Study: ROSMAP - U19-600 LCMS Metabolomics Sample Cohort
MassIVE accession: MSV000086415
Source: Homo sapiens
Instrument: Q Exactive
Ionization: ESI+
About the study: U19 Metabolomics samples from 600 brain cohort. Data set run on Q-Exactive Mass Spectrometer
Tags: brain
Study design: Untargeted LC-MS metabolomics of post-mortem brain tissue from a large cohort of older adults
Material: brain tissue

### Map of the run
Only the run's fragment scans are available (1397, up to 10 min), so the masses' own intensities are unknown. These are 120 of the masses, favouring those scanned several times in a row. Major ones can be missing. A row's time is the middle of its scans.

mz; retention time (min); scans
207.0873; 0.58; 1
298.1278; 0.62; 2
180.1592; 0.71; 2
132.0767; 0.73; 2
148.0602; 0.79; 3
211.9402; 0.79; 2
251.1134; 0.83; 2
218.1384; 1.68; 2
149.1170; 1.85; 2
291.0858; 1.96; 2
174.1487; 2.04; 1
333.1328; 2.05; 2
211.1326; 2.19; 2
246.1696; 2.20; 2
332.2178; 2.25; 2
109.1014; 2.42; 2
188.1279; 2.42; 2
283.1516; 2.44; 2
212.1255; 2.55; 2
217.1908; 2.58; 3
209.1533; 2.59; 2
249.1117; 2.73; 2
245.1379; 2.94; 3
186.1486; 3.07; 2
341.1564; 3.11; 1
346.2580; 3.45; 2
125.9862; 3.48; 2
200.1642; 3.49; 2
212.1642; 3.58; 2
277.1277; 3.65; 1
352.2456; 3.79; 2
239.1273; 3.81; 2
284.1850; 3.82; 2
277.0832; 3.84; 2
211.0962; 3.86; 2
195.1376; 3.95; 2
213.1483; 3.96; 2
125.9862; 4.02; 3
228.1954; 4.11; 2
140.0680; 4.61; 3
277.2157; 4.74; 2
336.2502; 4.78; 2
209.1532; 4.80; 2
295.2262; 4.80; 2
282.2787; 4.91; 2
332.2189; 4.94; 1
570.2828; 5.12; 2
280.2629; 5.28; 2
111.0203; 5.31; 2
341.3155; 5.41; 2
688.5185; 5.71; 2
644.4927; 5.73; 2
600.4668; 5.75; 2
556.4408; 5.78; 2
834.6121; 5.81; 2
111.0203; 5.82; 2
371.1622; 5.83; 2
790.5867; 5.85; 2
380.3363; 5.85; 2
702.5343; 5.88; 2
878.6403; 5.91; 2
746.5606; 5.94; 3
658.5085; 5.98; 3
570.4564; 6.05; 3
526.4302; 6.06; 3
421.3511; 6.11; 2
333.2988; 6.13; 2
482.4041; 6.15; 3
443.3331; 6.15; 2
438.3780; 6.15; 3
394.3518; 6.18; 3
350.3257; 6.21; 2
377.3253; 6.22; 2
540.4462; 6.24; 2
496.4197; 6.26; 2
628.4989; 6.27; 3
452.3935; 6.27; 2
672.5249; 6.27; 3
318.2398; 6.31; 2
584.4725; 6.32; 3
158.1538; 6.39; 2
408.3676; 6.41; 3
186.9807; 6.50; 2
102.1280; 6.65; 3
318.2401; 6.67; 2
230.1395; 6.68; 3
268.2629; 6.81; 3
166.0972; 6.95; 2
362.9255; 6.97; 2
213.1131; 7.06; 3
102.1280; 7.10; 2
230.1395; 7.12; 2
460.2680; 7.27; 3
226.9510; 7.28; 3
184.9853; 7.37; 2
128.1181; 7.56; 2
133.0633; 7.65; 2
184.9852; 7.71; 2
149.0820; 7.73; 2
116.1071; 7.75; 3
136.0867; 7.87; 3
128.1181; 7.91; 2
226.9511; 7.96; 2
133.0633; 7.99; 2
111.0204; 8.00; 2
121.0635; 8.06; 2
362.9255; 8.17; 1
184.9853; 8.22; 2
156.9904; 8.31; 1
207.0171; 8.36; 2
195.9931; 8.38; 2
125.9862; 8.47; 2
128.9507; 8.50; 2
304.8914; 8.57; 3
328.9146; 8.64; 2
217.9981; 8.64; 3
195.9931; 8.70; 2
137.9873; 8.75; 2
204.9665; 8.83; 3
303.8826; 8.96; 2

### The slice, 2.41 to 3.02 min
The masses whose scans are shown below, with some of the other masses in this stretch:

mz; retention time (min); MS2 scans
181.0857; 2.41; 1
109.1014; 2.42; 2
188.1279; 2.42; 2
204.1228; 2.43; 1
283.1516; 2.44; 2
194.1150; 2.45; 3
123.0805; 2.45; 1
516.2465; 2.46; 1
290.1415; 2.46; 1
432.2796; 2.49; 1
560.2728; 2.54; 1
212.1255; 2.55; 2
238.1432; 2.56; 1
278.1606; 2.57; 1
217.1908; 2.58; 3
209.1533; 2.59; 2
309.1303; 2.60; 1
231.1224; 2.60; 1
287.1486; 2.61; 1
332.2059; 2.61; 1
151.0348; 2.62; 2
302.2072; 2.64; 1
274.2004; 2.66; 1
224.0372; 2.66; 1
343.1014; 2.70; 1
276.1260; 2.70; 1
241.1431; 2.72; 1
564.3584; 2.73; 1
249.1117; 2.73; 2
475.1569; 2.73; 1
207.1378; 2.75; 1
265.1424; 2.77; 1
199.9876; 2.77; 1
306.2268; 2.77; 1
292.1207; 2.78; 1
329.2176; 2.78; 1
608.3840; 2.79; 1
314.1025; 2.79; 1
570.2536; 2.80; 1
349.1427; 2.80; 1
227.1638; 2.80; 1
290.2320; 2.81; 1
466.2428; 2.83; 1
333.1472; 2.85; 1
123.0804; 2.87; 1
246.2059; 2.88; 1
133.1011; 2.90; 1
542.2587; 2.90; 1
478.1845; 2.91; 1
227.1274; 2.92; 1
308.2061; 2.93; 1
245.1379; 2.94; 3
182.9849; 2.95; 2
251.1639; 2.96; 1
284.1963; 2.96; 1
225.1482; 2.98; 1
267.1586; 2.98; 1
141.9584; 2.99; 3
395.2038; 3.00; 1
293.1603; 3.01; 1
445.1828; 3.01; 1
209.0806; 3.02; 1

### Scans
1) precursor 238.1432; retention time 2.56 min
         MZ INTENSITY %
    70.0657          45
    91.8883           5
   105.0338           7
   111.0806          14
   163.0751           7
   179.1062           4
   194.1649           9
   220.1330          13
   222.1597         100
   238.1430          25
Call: Ion formula C13H20NO3+; adduct and structure open. Much of the strong signal is not assigned to this ion.

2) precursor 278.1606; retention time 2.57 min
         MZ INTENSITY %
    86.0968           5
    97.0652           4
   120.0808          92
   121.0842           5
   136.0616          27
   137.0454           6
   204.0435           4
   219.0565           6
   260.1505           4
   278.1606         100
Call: Ranked ion formulas (unconfirmed): C13H20N5O2+ 0.88. Top candidate: [M+H]+ of C13H19N5O2. Assuming C13H20N5O2+: fragments: 260.1505 C13H18N5O+, 137.0454 C5H5N4O+, 136.0616 C5H6N5+, 120.0808 C8H10N+, 97.0652 C6H9O+, 86.0968 C5H12N+.

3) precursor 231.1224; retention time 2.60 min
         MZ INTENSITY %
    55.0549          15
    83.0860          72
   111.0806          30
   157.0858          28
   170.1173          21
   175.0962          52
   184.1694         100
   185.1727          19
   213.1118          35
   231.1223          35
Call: Ion C11H19O5+, likely [M+H]+ of C11H18O5; structure open.
Candidates for C11H18O5 [M+H]+, with the chance of each:
- 8-(oxiran-2-ylmethoxy)-8-oxooctanoic acid, O=C(O)CCCCCCC(=O)OCC1CO1 (0.23)
- something else (0.77)
Peak assignments:
- 55.0549 C4H7+
- 83.0860 C6H11+
- 111.0806 C7H11O+
- 157.0858 C8H13O3+
- 175.0962 C8H15O4+
- 213.1118 C11H17O4+
- 231.1223 C11H19O5+ (precursor)

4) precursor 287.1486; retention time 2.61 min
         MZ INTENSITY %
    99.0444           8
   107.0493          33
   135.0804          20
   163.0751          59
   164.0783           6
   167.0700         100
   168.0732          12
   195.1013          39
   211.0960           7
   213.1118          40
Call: Ion C14H23O6+, likely [M+H]+ of C14H22O6; structure open.
Candidates for C14H22O6 [M+H]+, with the chance of each:
- COc1cc(CCCO)cc(OC)c1OC(CO)CO (0.14)
- something else (0.86)
Peak assignments:
- 99.0444 C5H7O2+
- 107.0493 C7H7O+
- 135.0804 C9H11O+
- 167.0700 C9H11O3+
- 195.1013 C11H15O3+
- 211.0960 C11H15O4+
- 213.1118 C11H17O4+

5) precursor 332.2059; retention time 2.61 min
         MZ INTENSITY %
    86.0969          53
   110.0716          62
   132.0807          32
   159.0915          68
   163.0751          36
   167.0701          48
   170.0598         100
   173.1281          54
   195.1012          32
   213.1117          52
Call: Ion formula C16H30NO6+; adduct and structure open. This scan alone may not settle the call.
Peak assignments:
- 163.0751 C10H11O2+
- 167.0701 C9H11O3+
- 170.0598 C11H8NO+
- 213.1117 C11H17O4+

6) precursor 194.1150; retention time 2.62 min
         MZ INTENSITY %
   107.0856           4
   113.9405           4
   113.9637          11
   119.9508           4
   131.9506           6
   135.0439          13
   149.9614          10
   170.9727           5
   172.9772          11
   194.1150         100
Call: Likely inorganic or metal-containing ion. This scan alone may not settle the call.

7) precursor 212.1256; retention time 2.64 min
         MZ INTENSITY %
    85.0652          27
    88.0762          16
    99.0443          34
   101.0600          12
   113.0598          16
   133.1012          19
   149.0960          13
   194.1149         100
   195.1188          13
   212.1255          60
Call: Precursor loses H2O to 194.1149. By mass alone: 101.0600 C5H9O2+, 88.0762 C4H10NO+, 85.0652 C5H9O+. Ranked ion formulas (unconfirmed): C9H19NNaO3+ 0.19.

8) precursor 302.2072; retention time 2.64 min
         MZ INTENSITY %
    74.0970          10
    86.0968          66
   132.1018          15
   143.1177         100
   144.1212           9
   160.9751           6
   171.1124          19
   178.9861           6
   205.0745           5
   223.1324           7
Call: Ion C14H28N3O4+, likely [M+H]+ of C14H27N3O4; structure open.
Peak assignments:
- 74.0970 C4H12N+
- 86.0968 C5H12N+
- 132.1018 C6H14NO2+
- 143.1177 C7H15N2O+
- 171.1124 C8H15N2O2+
- 223.1324 C13H19O3+

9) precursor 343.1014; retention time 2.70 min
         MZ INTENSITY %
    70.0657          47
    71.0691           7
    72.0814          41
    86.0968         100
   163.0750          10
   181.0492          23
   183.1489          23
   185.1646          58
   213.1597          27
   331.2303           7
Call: Precursor loses C6H10O5 to 181.0492. By mass alone: 86.0968 C5H12N+, 72.0814 C4H10N+. Possible markers: 86.0968 (leucine or isoleucine immonium).

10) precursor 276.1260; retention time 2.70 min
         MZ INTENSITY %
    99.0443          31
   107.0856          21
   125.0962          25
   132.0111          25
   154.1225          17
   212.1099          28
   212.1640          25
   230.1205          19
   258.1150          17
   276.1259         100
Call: Tentatively 2-(7-carboxyheptyl)-1,3-thiazolidine-4-carboxylic acid, O=C(O)CCCCCCCC1NC(C(=O)O)CS1 (C12H21NO4S, [M+H]+). Class: Carboxylic acids and derivatives.
Candidates for C12H21NO4S [M+H]+, with the chance of each:
- 2-(7-carboxyheptyl)-1,3-thiazolidine-4-carboxylic acid, O=C(O)CCCCCCCC1NC(C(=O)O)CS1 (0.55)
- something else (0.45)
Peak assignments:
- 99.0443 C5H7O2+
- 107.0856 C8H11+
- 125.0962 C8H13O+
- 132.0111 C4H6NO2S+
- 154.1225 C9H16NO+
- 212.1099 C11H18NOS+
- 212.1640 C12H22NO2+
- 230.1205 C11H20NO2S+
- 276.1259 C12H22NO4S+ (precursor)

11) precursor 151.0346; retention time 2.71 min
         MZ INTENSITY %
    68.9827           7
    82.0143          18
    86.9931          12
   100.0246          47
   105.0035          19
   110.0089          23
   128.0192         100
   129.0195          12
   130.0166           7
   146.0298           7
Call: Likely magnesium adduct ion: MgC5H7N2O2+.

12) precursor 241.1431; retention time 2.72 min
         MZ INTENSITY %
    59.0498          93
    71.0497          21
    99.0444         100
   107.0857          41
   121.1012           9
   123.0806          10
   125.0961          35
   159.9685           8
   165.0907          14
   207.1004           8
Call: Ion C13H21O4+, likely [M+H]+ of C13H20O4; structure open.
Candidates for C13H20O4 [M+H]+, with the chance of each:
- 6,6-dimethylundecane-2,5,7,10-tetrone, CC(=O)CCC(=O)C(C)(C)C(=O)CCC(C)=O (in silico) (0.13)
- tridecane-2,5,9,12-tetrone, CC(=O)CCC(=O)CCCC(=O)CCC(C)=O (0.08)
- CC12CCC3(OO1)C(C)(C)CCC(=O)C3(C)O2 (0.03)
- something else (0.76)
Peak assignments:
- 59.0498 C3H7O+
- 71.0497 C4H7O+
- 99.0444 C5H7O2+
- 107.0857 C8H11+
- 121.1012 C9H13+
- 123.0806 C8H11O+
- 125.0961 C8H13O+
- 165.0907 C10H13O2+

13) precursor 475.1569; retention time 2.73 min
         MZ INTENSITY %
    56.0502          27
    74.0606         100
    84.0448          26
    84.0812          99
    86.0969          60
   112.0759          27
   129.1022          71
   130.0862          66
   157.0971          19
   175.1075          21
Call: By mass alone: 157.0971 C7H13N2O2+, 130.0862 C6H12NO2+, 129.1022 C6H13N2O+, 112.0759 C6H10NO+, 86.0969 C5H12N+, 84.0812 C5H10N+, 84.0448 C4H6NO+, 74.0606 C3H8NO+. Possible markers: 86.0969 (leucine or isoleucine immonium), 84.0812 (lysine or pipecolate immonium), 84.0448 (glutamate or glutamine fragment).

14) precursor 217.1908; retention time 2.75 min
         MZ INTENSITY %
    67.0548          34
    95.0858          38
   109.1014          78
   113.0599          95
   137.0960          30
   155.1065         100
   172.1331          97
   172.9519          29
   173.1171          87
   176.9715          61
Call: Best ion formula, uncertain: C11H25N2O2+. Another ion of the same compound would help confirm this.
Peak assignments:
- 67.0548 C5H7+
- 95.0858 C7H11+
- 109.1014 C8H13+
- 113.0599 C6H9O2+
- 172.1331 C9H18NO2+

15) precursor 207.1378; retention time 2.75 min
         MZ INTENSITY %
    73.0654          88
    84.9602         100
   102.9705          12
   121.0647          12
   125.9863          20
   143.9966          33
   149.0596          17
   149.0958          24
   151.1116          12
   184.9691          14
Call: Ion formula C13H19O2+; adduct and structure open. May be an in-source fragment.
Peak assignments:
- 73.0654 C4H9O+
- 121.0647 C8H9O+
- 149.0596 C9H9O2+
- 149.0958 C10H13O+
- 151.1116 C10H15O+

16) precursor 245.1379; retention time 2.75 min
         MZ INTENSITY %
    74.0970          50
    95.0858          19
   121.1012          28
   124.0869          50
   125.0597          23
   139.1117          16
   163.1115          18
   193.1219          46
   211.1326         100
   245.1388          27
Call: By mass alone: 139.1117 C9H15O+, 125.0597 C7H9O2+, 124.0869 C6H10N3+, 121.1012 C9H13+, 95.0858 C7H11+, 74.0970 C4H12N+.

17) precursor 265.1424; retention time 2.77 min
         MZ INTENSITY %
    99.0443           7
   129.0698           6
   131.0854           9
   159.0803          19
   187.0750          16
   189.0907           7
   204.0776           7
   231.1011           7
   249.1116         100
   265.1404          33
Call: Best ion formula, uncertain: C15H21O4+. This scan alone may not settle the call.
Peak assignments:
- 99.0443 C5H7O2+
- 129.0698 C10H9+
- 131.0854 C10H11+
- 159.0803 C11H11O+
- 187.0750 C12H11O2+
- 189.0907 C12H13O2+
- 231.1011 C14H15O3+
- 249.1116 C14H17O4+

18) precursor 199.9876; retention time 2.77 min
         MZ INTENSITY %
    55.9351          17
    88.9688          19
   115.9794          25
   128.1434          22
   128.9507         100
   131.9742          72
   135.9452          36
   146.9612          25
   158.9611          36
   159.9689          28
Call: Likely inorganic or metal-containing ion.

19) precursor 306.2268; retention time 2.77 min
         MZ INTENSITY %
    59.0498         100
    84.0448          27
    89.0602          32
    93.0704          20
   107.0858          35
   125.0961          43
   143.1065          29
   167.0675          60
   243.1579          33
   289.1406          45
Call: Best ion formula, uncertain: C15H32NO5+.
Peak assignments:
- 59.0498 C3H7O+
- 89.0602 C4H9O2+
- 93.0704 C7H9+
- 107.0858 C8H11+
- 125.0961 C8H13O+
- 143.1065 C8H15O2+

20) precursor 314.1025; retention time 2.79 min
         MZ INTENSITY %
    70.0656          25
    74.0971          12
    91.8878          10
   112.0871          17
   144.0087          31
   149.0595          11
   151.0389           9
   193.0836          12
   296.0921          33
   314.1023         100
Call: Ion formula C12H21NNaO5S+; adduct and structure open. This scan alone may not settle the call.

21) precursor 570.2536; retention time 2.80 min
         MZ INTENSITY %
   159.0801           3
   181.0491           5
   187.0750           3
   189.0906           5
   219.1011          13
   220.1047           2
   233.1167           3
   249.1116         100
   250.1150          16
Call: Ion C27H40NO12+, likely [M+NH4]+ of C27H36O12; structure open. Class: Lignan glycosides.
Peak assignments:
- 181.0491 C9H9O4+
- 189.0906 C12H13O2+
- 219.1011 C13H15O3+
- 249.1116 C14H17O4+

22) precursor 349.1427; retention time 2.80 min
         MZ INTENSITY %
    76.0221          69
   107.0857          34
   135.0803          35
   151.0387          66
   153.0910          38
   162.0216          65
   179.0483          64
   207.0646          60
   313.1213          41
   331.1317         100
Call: Ion C14H25N2O6S+, likely [M+H]+ of C14H24N2O6S; structure open.
Candidates for C14H24N2O6S [M+H]+, with the chance of each:
- CCCCCC(=O)C(CC(=O)O)SCC(N)C(=O)NCC(=O)O (in silico) (0.10)
- something else (0.90)
Peak assignments:
- 76.0221 C2H6NS+
- 107.0857 C8H11+
- 135.0803 C9H11O+
- 151.0387 C8H7O3+
- 153.0910 C9H13O2+
- 162.0216 C5H8NO3S+
- 179.0483 C5H11N2O3S+
- 207.0646 C11H11O4+
- 313.1213 C14H21N2O4S+

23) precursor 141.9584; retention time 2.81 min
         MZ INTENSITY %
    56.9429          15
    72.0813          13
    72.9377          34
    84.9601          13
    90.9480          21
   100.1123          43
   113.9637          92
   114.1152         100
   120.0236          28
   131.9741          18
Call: Likely inorganic or metal-containing ion.

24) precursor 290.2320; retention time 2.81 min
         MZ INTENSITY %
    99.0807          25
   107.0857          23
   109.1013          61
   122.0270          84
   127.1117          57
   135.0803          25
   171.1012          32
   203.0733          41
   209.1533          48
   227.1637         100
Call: Ion C15H32NO4+, likely [M+NH4]+ of C15H28O4; structure open.
Peak assignments:
- 99.0807 C6H11O+
- 107.0857 C8H11+
- 109.1013 C8H13+
- 127.1117 C8H15O+
- 135.0803 C9H11O+
- 209.1533 C13H21O2+
- 227.1637 C13H23O3+

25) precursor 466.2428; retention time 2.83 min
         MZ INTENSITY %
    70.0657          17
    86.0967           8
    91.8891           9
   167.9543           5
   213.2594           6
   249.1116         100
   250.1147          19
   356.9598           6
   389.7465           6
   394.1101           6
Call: Best ion formula, uncertain: C24H36NO8+. This scan alone may not settle the call.
Peak assignments:
- 249.1116 C14H17O4+

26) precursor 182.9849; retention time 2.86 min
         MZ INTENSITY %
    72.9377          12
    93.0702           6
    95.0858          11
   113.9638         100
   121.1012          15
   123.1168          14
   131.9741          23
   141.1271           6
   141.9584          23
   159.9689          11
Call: Likely inorganic or metal-containing ion.

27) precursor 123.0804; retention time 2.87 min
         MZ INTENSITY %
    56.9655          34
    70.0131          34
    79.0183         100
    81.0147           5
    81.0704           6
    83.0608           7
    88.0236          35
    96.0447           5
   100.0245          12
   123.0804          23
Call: Ion C8H11O+, likely [M+H]+ of C8H10O; structure open.

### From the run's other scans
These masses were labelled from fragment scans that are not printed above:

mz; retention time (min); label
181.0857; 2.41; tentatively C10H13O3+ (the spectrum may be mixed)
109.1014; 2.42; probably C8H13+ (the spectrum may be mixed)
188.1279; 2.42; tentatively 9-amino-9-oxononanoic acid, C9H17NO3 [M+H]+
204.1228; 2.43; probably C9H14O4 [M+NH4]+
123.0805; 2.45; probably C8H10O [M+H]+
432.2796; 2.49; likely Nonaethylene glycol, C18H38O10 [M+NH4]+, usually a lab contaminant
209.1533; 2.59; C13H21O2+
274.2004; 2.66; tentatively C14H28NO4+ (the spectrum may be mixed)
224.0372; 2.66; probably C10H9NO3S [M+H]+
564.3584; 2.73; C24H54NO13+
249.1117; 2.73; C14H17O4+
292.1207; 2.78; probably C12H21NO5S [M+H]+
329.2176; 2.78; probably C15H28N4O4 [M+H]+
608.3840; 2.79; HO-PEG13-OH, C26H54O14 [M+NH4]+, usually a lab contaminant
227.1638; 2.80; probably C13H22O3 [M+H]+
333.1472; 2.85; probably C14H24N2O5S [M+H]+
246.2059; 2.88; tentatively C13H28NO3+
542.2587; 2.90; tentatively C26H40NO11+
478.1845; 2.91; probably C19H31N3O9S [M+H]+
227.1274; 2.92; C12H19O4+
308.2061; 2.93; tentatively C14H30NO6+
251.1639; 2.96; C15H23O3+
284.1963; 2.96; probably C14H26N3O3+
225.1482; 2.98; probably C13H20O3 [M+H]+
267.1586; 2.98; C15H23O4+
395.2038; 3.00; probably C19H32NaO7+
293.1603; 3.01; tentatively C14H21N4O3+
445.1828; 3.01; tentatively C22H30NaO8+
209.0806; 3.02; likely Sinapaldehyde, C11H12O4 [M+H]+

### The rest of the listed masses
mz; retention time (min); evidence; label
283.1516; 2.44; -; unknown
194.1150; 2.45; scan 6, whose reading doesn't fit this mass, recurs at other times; unknown (perhaps background, or a peak's tail)
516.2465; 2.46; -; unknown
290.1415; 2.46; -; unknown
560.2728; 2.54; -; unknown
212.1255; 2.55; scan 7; unknown
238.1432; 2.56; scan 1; probably C13H20NO3+ (the spectrum may be mixed)
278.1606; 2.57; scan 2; unknown
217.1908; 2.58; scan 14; tentatively C11H25N2O2+
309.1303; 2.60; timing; probably [M+Na]+ of the molecule that gives 287.1486 (C14H22O6)
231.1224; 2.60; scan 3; probably C11H18O5 [M+H]+
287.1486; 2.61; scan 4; probably C14H22O6 [M+H]+
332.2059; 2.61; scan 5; probably C16H30NO6+
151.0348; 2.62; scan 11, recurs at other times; probably a magnesium adduct ion (perhaps background, or a peak's tail)
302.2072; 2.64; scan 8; probably C14H27N3O4 [M+H]+
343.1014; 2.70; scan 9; unknown
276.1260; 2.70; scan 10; tentatively 2-(7-carboxyheptyl)-1,3-thiazolidine-4-carboxylic acid, C12H21NO4S [M+H]+
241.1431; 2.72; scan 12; probably C13H20O4 [M+H]+
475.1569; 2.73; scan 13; unknown
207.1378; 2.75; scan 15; C13H19O2+
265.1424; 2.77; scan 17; tentatively C15H21O4+
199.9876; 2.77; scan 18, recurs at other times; probably an inorganic or metal-containing ion (perhaps background, or a peak's tail)
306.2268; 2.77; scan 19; tentatively C15H32NO5+
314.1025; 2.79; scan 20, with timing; probably [M+Na]+ of the molecule that gives 292.1207 (C12H21NO5S)
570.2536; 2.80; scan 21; probably C27H36O12 [M+NH4]+
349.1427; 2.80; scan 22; probably C14H24N2O6S [M+H]+
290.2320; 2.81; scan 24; probably C15H28O4 [M+NH4]+
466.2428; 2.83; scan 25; tentatively C24H36NO8+
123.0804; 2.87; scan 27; probably C8H10O [M+H]+
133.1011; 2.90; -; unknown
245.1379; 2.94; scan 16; unknown
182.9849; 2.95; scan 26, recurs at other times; probably an inorganic or metal-containing ion (perhaps background, or a peak's tail)
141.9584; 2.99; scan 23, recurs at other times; probably an inorganic or metal-containing ion (perhaps background, or a peak's tail)

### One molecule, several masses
- At 2.61 min, 2 masses probably come from one molecule, C14H22O6: 287.1486 [M+H]+ and 309.1303 [M+Na]+.
- At 2.78 min, 2 masses probably come from one molecule, C12H21NO5S: 292.1207 [M+H]+ and 314.1025 [M+Na]+.